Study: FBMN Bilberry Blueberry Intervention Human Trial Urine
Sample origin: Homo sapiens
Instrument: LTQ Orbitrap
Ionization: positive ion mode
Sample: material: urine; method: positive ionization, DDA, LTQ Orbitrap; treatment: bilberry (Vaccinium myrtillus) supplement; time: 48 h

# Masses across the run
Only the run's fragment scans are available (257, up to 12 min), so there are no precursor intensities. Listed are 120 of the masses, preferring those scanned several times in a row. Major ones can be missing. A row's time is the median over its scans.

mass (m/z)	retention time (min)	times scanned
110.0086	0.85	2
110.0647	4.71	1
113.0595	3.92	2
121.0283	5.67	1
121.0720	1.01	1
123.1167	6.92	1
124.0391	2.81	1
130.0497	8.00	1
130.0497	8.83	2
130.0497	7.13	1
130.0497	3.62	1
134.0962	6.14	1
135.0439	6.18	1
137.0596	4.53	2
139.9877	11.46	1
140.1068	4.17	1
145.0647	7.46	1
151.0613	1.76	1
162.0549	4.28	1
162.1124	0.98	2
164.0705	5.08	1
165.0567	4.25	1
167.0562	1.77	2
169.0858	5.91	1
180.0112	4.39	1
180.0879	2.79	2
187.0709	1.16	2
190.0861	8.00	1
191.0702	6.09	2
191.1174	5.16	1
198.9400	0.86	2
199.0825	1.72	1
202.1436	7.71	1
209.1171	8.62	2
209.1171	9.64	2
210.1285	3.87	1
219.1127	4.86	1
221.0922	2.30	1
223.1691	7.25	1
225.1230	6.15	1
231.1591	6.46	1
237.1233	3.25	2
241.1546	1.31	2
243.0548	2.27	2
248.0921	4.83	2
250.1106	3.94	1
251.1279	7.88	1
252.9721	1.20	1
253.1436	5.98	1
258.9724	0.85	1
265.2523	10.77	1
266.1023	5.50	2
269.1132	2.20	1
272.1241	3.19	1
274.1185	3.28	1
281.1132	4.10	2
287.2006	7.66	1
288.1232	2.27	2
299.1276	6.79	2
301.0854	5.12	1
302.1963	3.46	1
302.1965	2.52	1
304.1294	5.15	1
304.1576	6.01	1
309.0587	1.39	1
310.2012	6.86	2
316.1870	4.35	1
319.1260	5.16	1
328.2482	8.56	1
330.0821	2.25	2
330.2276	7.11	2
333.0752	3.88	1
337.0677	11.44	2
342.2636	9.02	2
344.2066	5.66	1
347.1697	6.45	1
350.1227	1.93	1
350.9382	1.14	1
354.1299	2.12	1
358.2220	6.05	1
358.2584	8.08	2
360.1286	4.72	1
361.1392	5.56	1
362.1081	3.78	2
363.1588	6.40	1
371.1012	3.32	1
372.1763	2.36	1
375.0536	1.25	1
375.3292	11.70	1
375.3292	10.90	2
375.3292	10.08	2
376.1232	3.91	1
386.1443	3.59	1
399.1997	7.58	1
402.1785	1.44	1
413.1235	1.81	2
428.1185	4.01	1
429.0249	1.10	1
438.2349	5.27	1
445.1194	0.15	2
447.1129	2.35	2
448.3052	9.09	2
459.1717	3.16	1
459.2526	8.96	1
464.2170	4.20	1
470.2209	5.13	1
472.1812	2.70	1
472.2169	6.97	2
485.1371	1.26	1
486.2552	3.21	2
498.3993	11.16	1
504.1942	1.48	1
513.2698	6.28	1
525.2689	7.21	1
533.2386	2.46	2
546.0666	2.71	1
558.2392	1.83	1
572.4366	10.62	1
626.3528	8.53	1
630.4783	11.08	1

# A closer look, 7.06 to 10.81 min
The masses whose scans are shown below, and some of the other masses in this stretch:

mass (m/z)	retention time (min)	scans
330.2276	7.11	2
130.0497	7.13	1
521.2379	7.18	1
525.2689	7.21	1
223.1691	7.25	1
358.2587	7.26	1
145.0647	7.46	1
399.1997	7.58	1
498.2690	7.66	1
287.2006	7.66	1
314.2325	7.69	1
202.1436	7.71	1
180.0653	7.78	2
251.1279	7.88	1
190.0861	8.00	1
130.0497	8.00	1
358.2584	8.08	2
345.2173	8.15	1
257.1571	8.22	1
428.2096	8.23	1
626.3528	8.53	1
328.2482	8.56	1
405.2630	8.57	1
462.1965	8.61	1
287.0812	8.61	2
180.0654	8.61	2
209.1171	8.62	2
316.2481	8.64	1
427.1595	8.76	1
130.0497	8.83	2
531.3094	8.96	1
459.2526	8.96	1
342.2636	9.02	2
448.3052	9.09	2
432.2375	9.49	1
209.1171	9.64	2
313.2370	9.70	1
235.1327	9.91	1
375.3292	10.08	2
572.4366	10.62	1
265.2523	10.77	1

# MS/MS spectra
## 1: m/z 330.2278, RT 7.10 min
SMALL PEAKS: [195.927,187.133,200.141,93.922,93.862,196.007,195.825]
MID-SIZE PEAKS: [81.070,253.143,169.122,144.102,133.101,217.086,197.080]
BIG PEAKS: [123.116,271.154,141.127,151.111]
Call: Likely formula C17H31NO5 ([M+H]+, ion C17H32NO5+).
Peaks:
- 81.070 C6H9+
- 123.116 C9H15+
- 133.101 C10H13+
- 141.127 C9H17O+
- 144.102 C7H14NO2+
- 151.111 C10H15O+
- 169.122 C10H17O2+
- 187.133 C10H19O3+
- 253.143 C14H21O4+
- 271.154 C14H23O5+ (C3H9N lost)

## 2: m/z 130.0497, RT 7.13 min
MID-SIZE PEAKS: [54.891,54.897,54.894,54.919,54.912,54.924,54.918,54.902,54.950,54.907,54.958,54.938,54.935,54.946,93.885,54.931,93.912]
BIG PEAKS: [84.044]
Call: Likely formula C5H7NO3 ([M+H]+, ion C5H8NO3+). Much of the strong signal is not assigned to this ion.

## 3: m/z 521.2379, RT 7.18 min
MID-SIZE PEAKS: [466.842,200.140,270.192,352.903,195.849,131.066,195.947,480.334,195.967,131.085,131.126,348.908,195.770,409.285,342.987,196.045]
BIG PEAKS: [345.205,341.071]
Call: Ion formula probably C27H37O10+.

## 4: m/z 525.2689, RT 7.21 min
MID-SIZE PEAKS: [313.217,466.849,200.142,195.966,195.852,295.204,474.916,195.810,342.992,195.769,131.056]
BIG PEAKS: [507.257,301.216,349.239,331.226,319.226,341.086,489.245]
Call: Likely formula C27H40O10 ([M+H]+, ion C27H41O10+). Class: Steroids and steroid derivatives.
Peaks:
- 301.216 C20H29O2+
- 319.226 C20H31O3+
- 331.226 C21H31O3+
- 341.086 C15H17O9+
- 489.245 C27H37O8+ (2 H2O lost)
- 507.257 C27H39O9+ (H2O lost)
Structure candidates, most likely first:
- CC12CC(=O)C3C(CCC4CC(O)CCC43C)C1CCC2C(=O)COC1OC(C(=O)O)C(O)C(O)C1O as [M+H]+, p=0.46
- Cortolone-3-glucuronide, CC12CC(OC3OC(C(=O)O)C(O)C(O)C3O)CCC1CCC1C2C(=O)CC2(C)C1CCC2(O)C(O)CO as [M+H-H2O]+, p=0.09
- other, p=0.45

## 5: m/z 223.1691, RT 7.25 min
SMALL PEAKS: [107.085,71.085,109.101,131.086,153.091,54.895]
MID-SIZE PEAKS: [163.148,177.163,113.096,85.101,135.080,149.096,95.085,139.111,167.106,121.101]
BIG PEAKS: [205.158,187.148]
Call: Likely formula C14H22O2 ([M+H]+, ion C14H23O2+).
Peaks:
- 71.085 C5H11+
- 85.101 C6H13+
- 95.085 C7H11+
- 107.085 C8H11+
- 113.096 C7H13O+
- 121.101 C9H13+
- 135.080 C9H11O+ (C5H12O lost)
- 139.111 C9H15O+ (C5H8O lost)
- 149.096 C10H13O+ (C4H10O lost)
- 163.148 C12H19+ (C2H4O2 lost)
- 167.106 C10H15O2+ (C4H8 lost)
- 177.163 C13H21+ (CH2O2 lost)
- 187.148 C14H19+ (2 H2O lost)
- 205.158 C14H21O+ (H2O lost)

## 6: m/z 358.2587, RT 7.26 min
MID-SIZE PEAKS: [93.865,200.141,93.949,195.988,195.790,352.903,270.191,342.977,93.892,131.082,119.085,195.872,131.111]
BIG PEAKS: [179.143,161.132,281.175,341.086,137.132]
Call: Ion formula probably C19H36NO5+.
Peaks:
- 119.085 C9H11+
- 137.132 C10H17+
- 161.132 C12H17+
- 179.143 C12H19O+
- 281.175 C16H25O4+

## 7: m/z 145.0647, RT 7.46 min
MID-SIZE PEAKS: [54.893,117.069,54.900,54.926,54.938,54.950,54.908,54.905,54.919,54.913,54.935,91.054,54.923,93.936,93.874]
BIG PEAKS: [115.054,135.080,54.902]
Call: [M+H]+ of C10H8O; best candidate, uncertain: 2-Naphthalenol, Oc1ccc2ccccc2c1. Much of the strong signal is not assigned to this ion.

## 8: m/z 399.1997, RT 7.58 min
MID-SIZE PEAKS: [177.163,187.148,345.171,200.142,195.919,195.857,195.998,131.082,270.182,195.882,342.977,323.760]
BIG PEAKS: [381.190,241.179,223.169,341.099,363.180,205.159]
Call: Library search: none. Tentative formulas, best first: C20H31O8+ 0.76. If right, neutral C20H30O8, [M+H]+. Under C20H31O8+: fragment formulas: 381.190 C20H29O7+, 363.180 C20H27O6+, 241.179 C14H25O3+, 223.169 C14H23O2+, 205.159 C14H21O+, 187.148 C14H19+, 177.163 C13H21+.

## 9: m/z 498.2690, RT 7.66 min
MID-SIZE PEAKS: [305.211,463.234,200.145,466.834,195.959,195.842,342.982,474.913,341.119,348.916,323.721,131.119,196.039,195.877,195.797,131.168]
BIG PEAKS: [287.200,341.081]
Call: Likely formula C25H36O9 ([M+NH4]+, ion C25H40NO9+).

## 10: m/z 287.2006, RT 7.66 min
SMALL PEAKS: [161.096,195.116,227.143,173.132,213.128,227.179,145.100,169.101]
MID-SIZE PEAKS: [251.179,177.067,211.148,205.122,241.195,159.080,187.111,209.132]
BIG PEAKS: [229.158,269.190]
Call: Composition C19H27O2+; not identified further.
Peaks:
- 159.080 C11H11O+
- 161.096 C11H13O+
- 187.111 C13H15O+
- 205.122 C13H17O2+ (C6H10 lost)
- 209.132 C16H17+
- 211.148 C16H19+ (C3H8O2 lost)
- 229.158 C16H21O+ (C3H6O lost)
- 241.195 C18H25+ (CH2O2 lost)
- 251.179 C19H23+ (2 H2O lost)
- 269.190 C19H25O+ (H2O lost)

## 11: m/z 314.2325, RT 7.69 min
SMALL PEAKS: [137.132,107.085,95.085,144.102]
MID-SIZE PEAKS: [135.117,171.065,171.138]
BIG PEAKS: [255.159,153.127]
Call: Composition C17H32NO4+; not identified further. Class: Fatty Acyls.
Peaks:
- 135.117 C10H15+
- 137.132 C10H17+
- 153.127 C10H17O+
- 171.065 C8H11O4+
- 171.138 C10H19O2+
- 255.159 C14H23O4+ (C3H9N lost)

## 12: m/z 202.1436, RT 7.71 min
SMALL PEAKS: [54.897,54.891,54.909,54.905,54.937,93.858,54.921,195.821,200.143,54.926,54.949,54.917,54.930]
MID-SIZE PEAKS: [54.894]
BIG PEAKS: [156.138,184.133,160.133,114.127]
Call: [M+H]+ of C10H19NO3; best candidate, uncertain: N-Acetylaminooctanoic acid, CCCCCCC(NC(C)=O)C(=O)O. Class: Carboxylic acids and derivatives.
Peaks:
- 114.127 C7H16N+ (C3H4O3 lost)
- 156.138 C9H18NO+ (CH2O2 lost)
- 160.133 C8H18NO2+ (C2H2O lost)
- 184.133 C10H18NO2+ (H2O lost)
Structure candidates for C10H19NO3 [M+H]+, most likely first:
- N-Acetylaminooctanoic acid, CCCCCCC(NC(C)=O)C(=O)O, p=0.66
- other, p=0.34

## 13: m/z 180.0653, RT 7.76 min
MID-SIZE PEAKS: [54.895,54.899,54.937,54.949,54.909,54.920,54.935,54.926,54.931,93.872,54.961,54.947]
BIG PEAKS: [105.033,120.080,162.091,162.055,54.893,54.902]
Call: Likely formula C9H9NO3 ([M+H]+, ion C9H10NO3+). Much of the strong signal is not assigned to this ion.

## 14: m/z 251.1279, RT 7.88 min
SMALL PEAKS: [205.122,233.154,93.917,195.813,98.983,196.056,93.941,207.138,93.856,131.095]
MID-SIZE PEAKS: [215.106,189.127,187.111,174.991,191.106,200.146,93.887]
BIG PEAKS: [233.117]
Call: Likely formula C14H18O4 ([M+H]+, ion C14H19O4+).
Peaks:
- 187.111 C13H15O+ (CH2O2 + H2O lost)
- 189.127 C13H17O+ (CH2O3 lost)
- 191.106 C12H15O2+ (C2H4O2 lost)
- 205.122 C13H17O2+ (CH2O2 lost)
- 215.106 C14H15O2+ (2 H2O lost)
- 233.117 C14H17O3+ (H2O lost)

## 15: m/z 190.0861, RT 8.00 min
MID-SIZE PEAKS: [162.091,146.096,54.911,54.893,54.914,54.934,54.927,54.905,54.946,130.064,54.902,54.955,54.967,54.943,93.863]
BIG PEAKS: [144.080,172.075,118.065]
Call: Likely formula C11H11NO2 ([M+H]+, ion C11H12NO2+).
Peaks:
- 118.065 C8H8N+ (C3H4O2 lost)
- 130.064 C9H8N+ (C2H4O2 lost)
- 144.080 C10H10N+ (CH2O2 lost)
- 146.096 C10H12N+ (CO2 lost)
- 162.091 C10H12NO+ (CO lost)
- 172.075 C11H10NO+ (H2O lost)

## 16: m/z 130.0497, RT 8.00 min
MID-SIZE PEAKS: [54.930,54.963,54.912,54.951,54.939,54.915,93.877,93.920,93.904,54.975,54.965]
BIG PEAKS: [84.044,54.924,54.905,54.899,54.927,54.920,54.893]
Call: Likely formula C5H7NO3 ([M+H]+, ion C5H8NO3+). Much of the strong signal is not assigned to this ion.

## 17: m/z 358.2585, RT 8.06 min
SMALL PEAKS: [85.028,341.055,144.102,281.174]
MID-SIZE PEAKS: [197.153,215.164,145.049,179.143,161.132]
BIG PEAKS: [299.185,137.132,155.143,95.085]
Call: Composition C19H36NO5+; not identified further.
Peaks:
- 85.028 C4H5O2+
- 95.085 C7H11+
- 137.132 C10H17+
- 145.049 C6H9O4+
- 155.143 C10H19O+
- 161.132 C12H17+
- 179.143 C12H19O+
- 197.153 C12H21O2+
- 215.164 C12H23O3+
- 299.185 C16H27O5+ (C3H9N lost)

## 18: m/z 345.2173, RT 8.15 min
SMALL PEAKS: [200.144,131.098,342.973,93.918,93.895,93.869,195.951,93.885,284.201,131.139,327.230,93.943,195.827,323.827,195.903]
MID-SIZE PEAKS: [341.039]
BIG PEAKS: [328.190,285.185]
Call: Likely formula C20H28N2O3 ([M+H]+, ion C20H29N2O3+).
Peaks:
- 285.185 C19H25O2+ (CH4N2O lost)
- 328.190 C20H26NO3+ (NH3 lost)

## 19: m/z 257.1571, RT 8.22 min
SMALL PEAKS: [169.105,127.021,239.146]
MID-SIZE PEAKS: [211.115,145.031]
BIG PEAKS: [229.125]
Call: Ion formula probably C14H25O2S+. Another ion of the same compound would help confirm this.
Peaks:
- 145.031 C6H9O2S+
- 211.115 C12H19OS+ (C2H6O lost)
- 229.125 C12H21O2S+ (C2H4 lost)

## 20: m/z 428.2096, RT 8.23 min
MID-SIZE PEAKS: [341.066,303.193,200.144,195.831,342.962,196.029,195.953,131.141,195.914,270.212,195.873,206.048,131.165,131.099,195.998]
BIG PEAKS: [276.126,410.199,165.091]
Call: Ion formula probably C21H34NO6S+.
Peaks:
- 165.091 C10H13O2+
- 200.144 C14H18N+
- 206.048 C7H12NO4S+
- 276.126 C12H22NO4S+
- 410.199 C21H32NO5S+ (H2O lost)

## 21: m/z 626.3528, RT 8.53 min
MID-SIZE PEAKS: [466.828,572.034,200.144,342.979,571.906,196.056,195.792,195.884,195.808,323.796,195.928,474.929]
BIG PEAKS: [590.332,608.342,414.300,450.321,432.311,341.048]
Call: Ion formula probably C32H52NO11+.
Peaks:
- 341.048 C14H13O10+
- 414.300 C26H40NO3+
- 432.311 C26H42NO4+
- 450.321 C26H44NO5+
- 590.332 C32H48NO9+ (2 H2O lost)
- 608.342 C32H50NO10+ (H2O lost)

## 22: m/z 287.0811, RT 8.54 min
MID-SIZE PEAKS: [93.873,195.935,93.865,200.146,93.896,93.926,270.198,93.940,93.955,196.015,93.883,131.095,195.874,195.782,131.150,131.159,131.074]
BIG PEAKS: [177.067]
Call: [M+H]+ of C9H20O6P2; best candidate, uncertain: CCC1(COP(C)(=O)OC)COP(C)(=O)OC1. This scan alone may not settle the call.
Peaks:
- 177.067 C7H14O3P+
Structure candidates for C9H20O6P2 [M+H]+, most likely first:
- CCC1(COP(C)(=O)OC)COP(C)(=O)OC1, p=0.66
- other, p=0.34

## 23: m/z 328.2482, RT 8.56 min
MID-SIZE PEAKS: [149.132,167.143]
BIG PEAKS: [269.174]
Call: Composition C18H34NO4+; not identified further. Class: Fatty Acyls.
Peaks:
- 149.132 C11H17+
- 167.143 C11H19O+
- 269.174 C15H25O4+ (C3H9N lost)

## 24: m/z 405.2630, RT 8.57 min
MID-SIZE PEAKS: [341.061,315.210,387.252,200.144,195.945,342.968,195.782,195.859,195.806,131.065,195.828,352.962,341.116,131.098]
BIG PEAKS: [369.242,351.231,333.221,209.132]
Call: Likely formula C24H36O5 ([M+H]+, ion C24H37O5+). This scan alone may not settle the call.
Peaks:
- 209.132 C16H17+
- 315.210 C24H27+
- 333.221 C24H29O+
- 351.231 C24H31O2+ (3 H2O lost)
- 369.242 C24H33O3+ (2 H2O lost)
- 387.252 C24H35O4+ (H2O lost)
Structure candidates for C24H36O5 [M+H]+, most likely first:
- 7alpha,12alpha-dihydroxy-3-oxochol-4-en-24-oate, CC(CCC(=O)O)C1CCC2C3C(O)CC4=CC(=O)CCC4(C)C3CC(O)C12C, p=0.08
- CC(CCC(=O)O)C1CC(=O)C2=C3CCC4CC(O)CCC4(C)C3CC(O)C21C, p=0.05
- 6beta,12alpha-Dihydroxy-3-oxochol-4-en-24-oic Acid, CC(CCC(=O)O)C1CCC2C3CC(O)C4=CC(=O)CCC4(C)C3CC(O)C12C, p=0.04
- other, p=0.83

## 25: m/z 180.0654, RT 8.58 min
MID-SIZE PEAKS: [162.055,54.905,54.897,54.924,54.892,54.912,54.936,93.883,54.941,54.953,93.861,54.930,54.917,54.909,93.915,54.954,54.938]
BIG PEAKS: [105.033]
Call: [M+H]+ of C9H9NO3; probably Hippuric acid, O=C(O)CNC(=O)c1ccccc1 or a near isomer. Class: Benzene and substituted derivatives.
Peaks:
- 105.033 C7H5O+ (C2H5NO2 lost)
- 162.055 C9H8NO2+ (H2O lost)
Structure candidates for C9H9NO3 [M+H]+, most likely first:
- Hippuric acid, O=C(O)CNC(=O)c1ccccc1, p=0.34
- other, p=0.66

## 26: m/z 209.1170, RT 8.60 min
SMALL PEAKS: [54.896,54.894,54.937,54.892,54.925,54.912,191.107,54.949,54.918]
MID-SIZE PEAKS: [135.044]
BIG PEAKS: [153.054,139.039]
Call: Likely formula C12H16O3 ([M+H]+, ion C12H17O3+).
Peaks:
- 135.044 C8H7O2+ (C4H10O lost)
- 139.039 C7H7O3+ (C5H10 lost)
- 153.054 C8H9O3+ (C4H8 lost)

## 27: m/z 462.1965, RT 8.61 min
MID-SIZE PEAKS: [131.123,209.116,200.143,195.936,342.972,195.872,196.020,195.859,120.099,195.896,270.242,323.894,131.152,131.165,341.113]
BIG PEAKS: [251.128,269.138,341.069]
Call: Likely formula C20H28O11 ([M+NH4]+, ion C20H32NO11+).
Peaks:
- 200.143 C14H18N+
- 251.128 C14H19O4+
- 269.138 C14H21O5+

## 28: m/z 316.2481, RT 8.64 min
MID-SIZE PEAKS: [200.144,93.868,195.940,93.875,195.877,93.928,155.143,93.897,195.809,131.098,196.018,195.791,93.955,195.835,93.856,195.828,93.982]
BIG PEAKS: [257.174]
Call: Composition C17H34NO4+; not identified further. Much of the strong signal is not assigned to this ion.

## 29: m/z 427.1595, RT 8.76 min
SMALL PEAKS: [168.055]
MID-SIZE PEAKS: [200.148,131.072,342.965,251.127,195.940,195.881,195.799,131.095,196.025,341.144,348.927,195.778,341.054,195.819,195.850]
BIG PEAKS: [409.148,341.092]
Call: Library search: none. Tentative formulas, best first: C21H23N4O6+ 0.17. Precursor loses H2O to 409.148.

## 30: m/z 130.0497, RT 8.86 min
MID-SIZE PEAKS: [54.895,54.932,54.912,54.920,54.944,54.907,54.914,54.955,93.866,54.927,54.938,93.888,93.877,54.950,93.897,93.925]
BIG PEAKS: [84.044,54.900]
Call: Likely formula C5H7NO3 ([M+H]+, ion C5H8NO3+). Much of the strong signal is not assigned to this ion.

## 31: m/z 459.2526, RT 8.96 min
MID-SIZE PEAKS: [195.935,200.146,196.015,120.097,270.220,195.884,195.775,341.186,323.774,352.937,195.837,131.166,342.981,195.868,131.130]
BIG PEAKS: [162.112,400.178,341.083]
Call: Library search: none. No formula scored well. Precursor loses C3H9N to 400.178.

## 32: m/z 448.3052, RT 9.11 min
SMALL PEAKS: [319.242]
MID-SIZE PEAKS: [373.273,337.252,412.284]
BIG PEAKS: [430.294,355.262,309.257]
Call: Composition C26H42NO5+; not identified further. Class: Steroids and steroid derivatives.
Peaks:
- 309.257 C23H33+
- 319.242 C24H31+
- 337.252 C24H33O+
- 355.262 C24H35O2+ (C2H7NO3 lost)
- 373.273 C24H37O3+ (C2H5NO2 lost)
- 412.284 C26H38NO3+ (2 H2O lost)
- 430.294 C26H40NO4+ (H2O lost)

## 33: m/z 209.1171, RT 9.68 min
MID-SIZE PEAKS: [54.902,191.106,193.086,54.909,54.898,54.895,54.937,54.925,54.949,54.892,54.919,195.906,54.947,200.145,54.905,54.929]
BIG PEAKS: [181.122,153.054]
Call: Composition C12H17O3+; not identified further.
Peaks:
- 153.054 C8H9O3+ (C4H8 lost)
- 181.122 C11H17O2+ (CO lost)
- 191.106 C12H15O2+ (H2O lost)
- 193.086 C11H13O3+ (CH4 lost)

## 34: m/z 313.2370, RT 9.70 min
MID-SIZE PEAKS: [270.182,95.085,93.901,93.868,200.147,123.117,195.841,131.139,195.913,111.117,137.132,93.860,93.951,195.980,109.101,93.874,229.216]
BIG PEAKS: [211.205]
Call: Composition C18H33O4+; not identified further.
Peaks:
- 95.085 C7H11+
- 109.101 C8H13+
- 111.117 C8H15+
- 123.117 C9H15+
- 137.132 C10H17+
- 211.205 C14H27O+
- 229.216 C14H29O2+ (C4H4O2 lost)

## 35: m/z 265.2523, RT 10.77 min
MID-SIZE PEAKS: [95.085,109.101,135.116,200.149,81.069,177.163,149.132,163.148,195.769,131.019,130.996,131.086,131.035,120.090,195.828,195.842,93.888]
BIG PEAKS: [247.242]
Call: Composition C18H33O+; not identified further.
Peaks:
- 81.069 C6H9+
- 95.085 C7H11+
- 109.101 C8H13+
- 135.116 C10H15+
- 149.132 C11H17+
- 163.148 C12H19+
- 177.163 C13H21+ (C5H12O lost)
- 247.242 C18H31+ (H2O lost)

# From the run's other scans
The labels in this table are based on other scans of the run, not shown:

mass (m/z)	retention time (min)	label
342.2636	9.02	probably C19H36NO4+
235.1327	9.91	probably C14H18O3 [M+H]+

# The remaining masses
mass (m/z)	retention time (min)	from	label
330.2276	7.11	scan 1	probably C17H31NO5 [M+H]+
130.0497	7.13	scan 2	probably C5H7NO3 [M+H]+ (the spectrum may be mixed)
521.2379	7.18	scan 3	tentatively C27H37O10+
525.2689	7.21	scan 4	probably C27H40O10 [M+H]+
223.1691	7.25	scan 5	probably C14H22O2 [M+H]+
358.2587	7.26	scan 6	tentatively C19H36NO5+
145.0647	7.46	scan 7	tentatively 2-Naphthalenol, C10H8O [M+H]+ (the spectrum may be mixed)
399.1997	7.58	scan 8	no label
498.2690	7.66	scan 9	probably C25H36O9 [M+NH4]+
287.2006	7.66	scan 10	C19H27O2+
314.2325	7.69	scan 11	C17H32NO4+
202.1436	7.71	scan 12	tentatively N-Acetylaminooctanoic acid, C10H19NO3 [M+H]+
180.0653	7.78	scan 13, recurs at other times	probably C9H9NO3 [M+H]+ (the spectrum may be mixed) (perhaps background, or a peak's tail)
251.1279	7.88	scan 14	probably C14H18O4 [M+H]+
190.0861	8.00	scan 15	probably C11H11NO2 [M+H]+
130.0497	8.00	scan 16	probably C5H7NO3 [M+H]+ (the spectrum may be mixed)
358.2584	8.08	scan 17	C19H36NO5+
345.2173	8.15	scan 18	probably C20H28N2O3 [M+H]+
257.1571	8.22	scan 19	tentatively C14H25O2S+
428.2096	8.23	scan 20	tentatively C21H34NO6S+
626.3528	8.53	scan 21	tentatively C32H52NO11+
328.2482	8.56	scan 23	C18H34NO4+
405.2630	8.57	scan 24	probably C24H36O5 [M+H]+
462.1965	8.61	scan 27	probably C20H28O11 [M+NH4]+
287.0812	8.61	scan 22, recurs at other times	tentatively CCC1(COP(C)(=O)OC)COP(C)(=O)OC1, C9H20O6P2 [M+H]+, usually a lab contaminant (perhaps background, or a peak's tail)
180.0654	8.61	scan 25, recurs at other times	likely Hippuric acid or an isomer, C9H9NO3 [M+H]+ (perhaps background, or a peak's tail)
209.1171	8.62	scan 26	probably C12H16O3 [M+H]+
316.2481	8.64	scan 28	probably C17H34NO4+ (the spectrum may be mixed)
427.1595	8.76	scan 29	no label
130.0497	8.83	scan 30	probably C5H7NO3 [M+H]+ (the spectrum may be mixed)
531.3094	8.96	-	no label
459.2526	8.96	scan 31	no label
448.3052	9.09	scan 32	C26H42NO5+
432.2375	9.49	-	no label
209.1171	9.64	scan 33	C12H17O3+
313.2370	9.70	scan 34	C18H33O4+
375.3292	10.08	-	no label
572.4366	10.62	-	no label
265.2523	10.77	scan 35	C18H33O+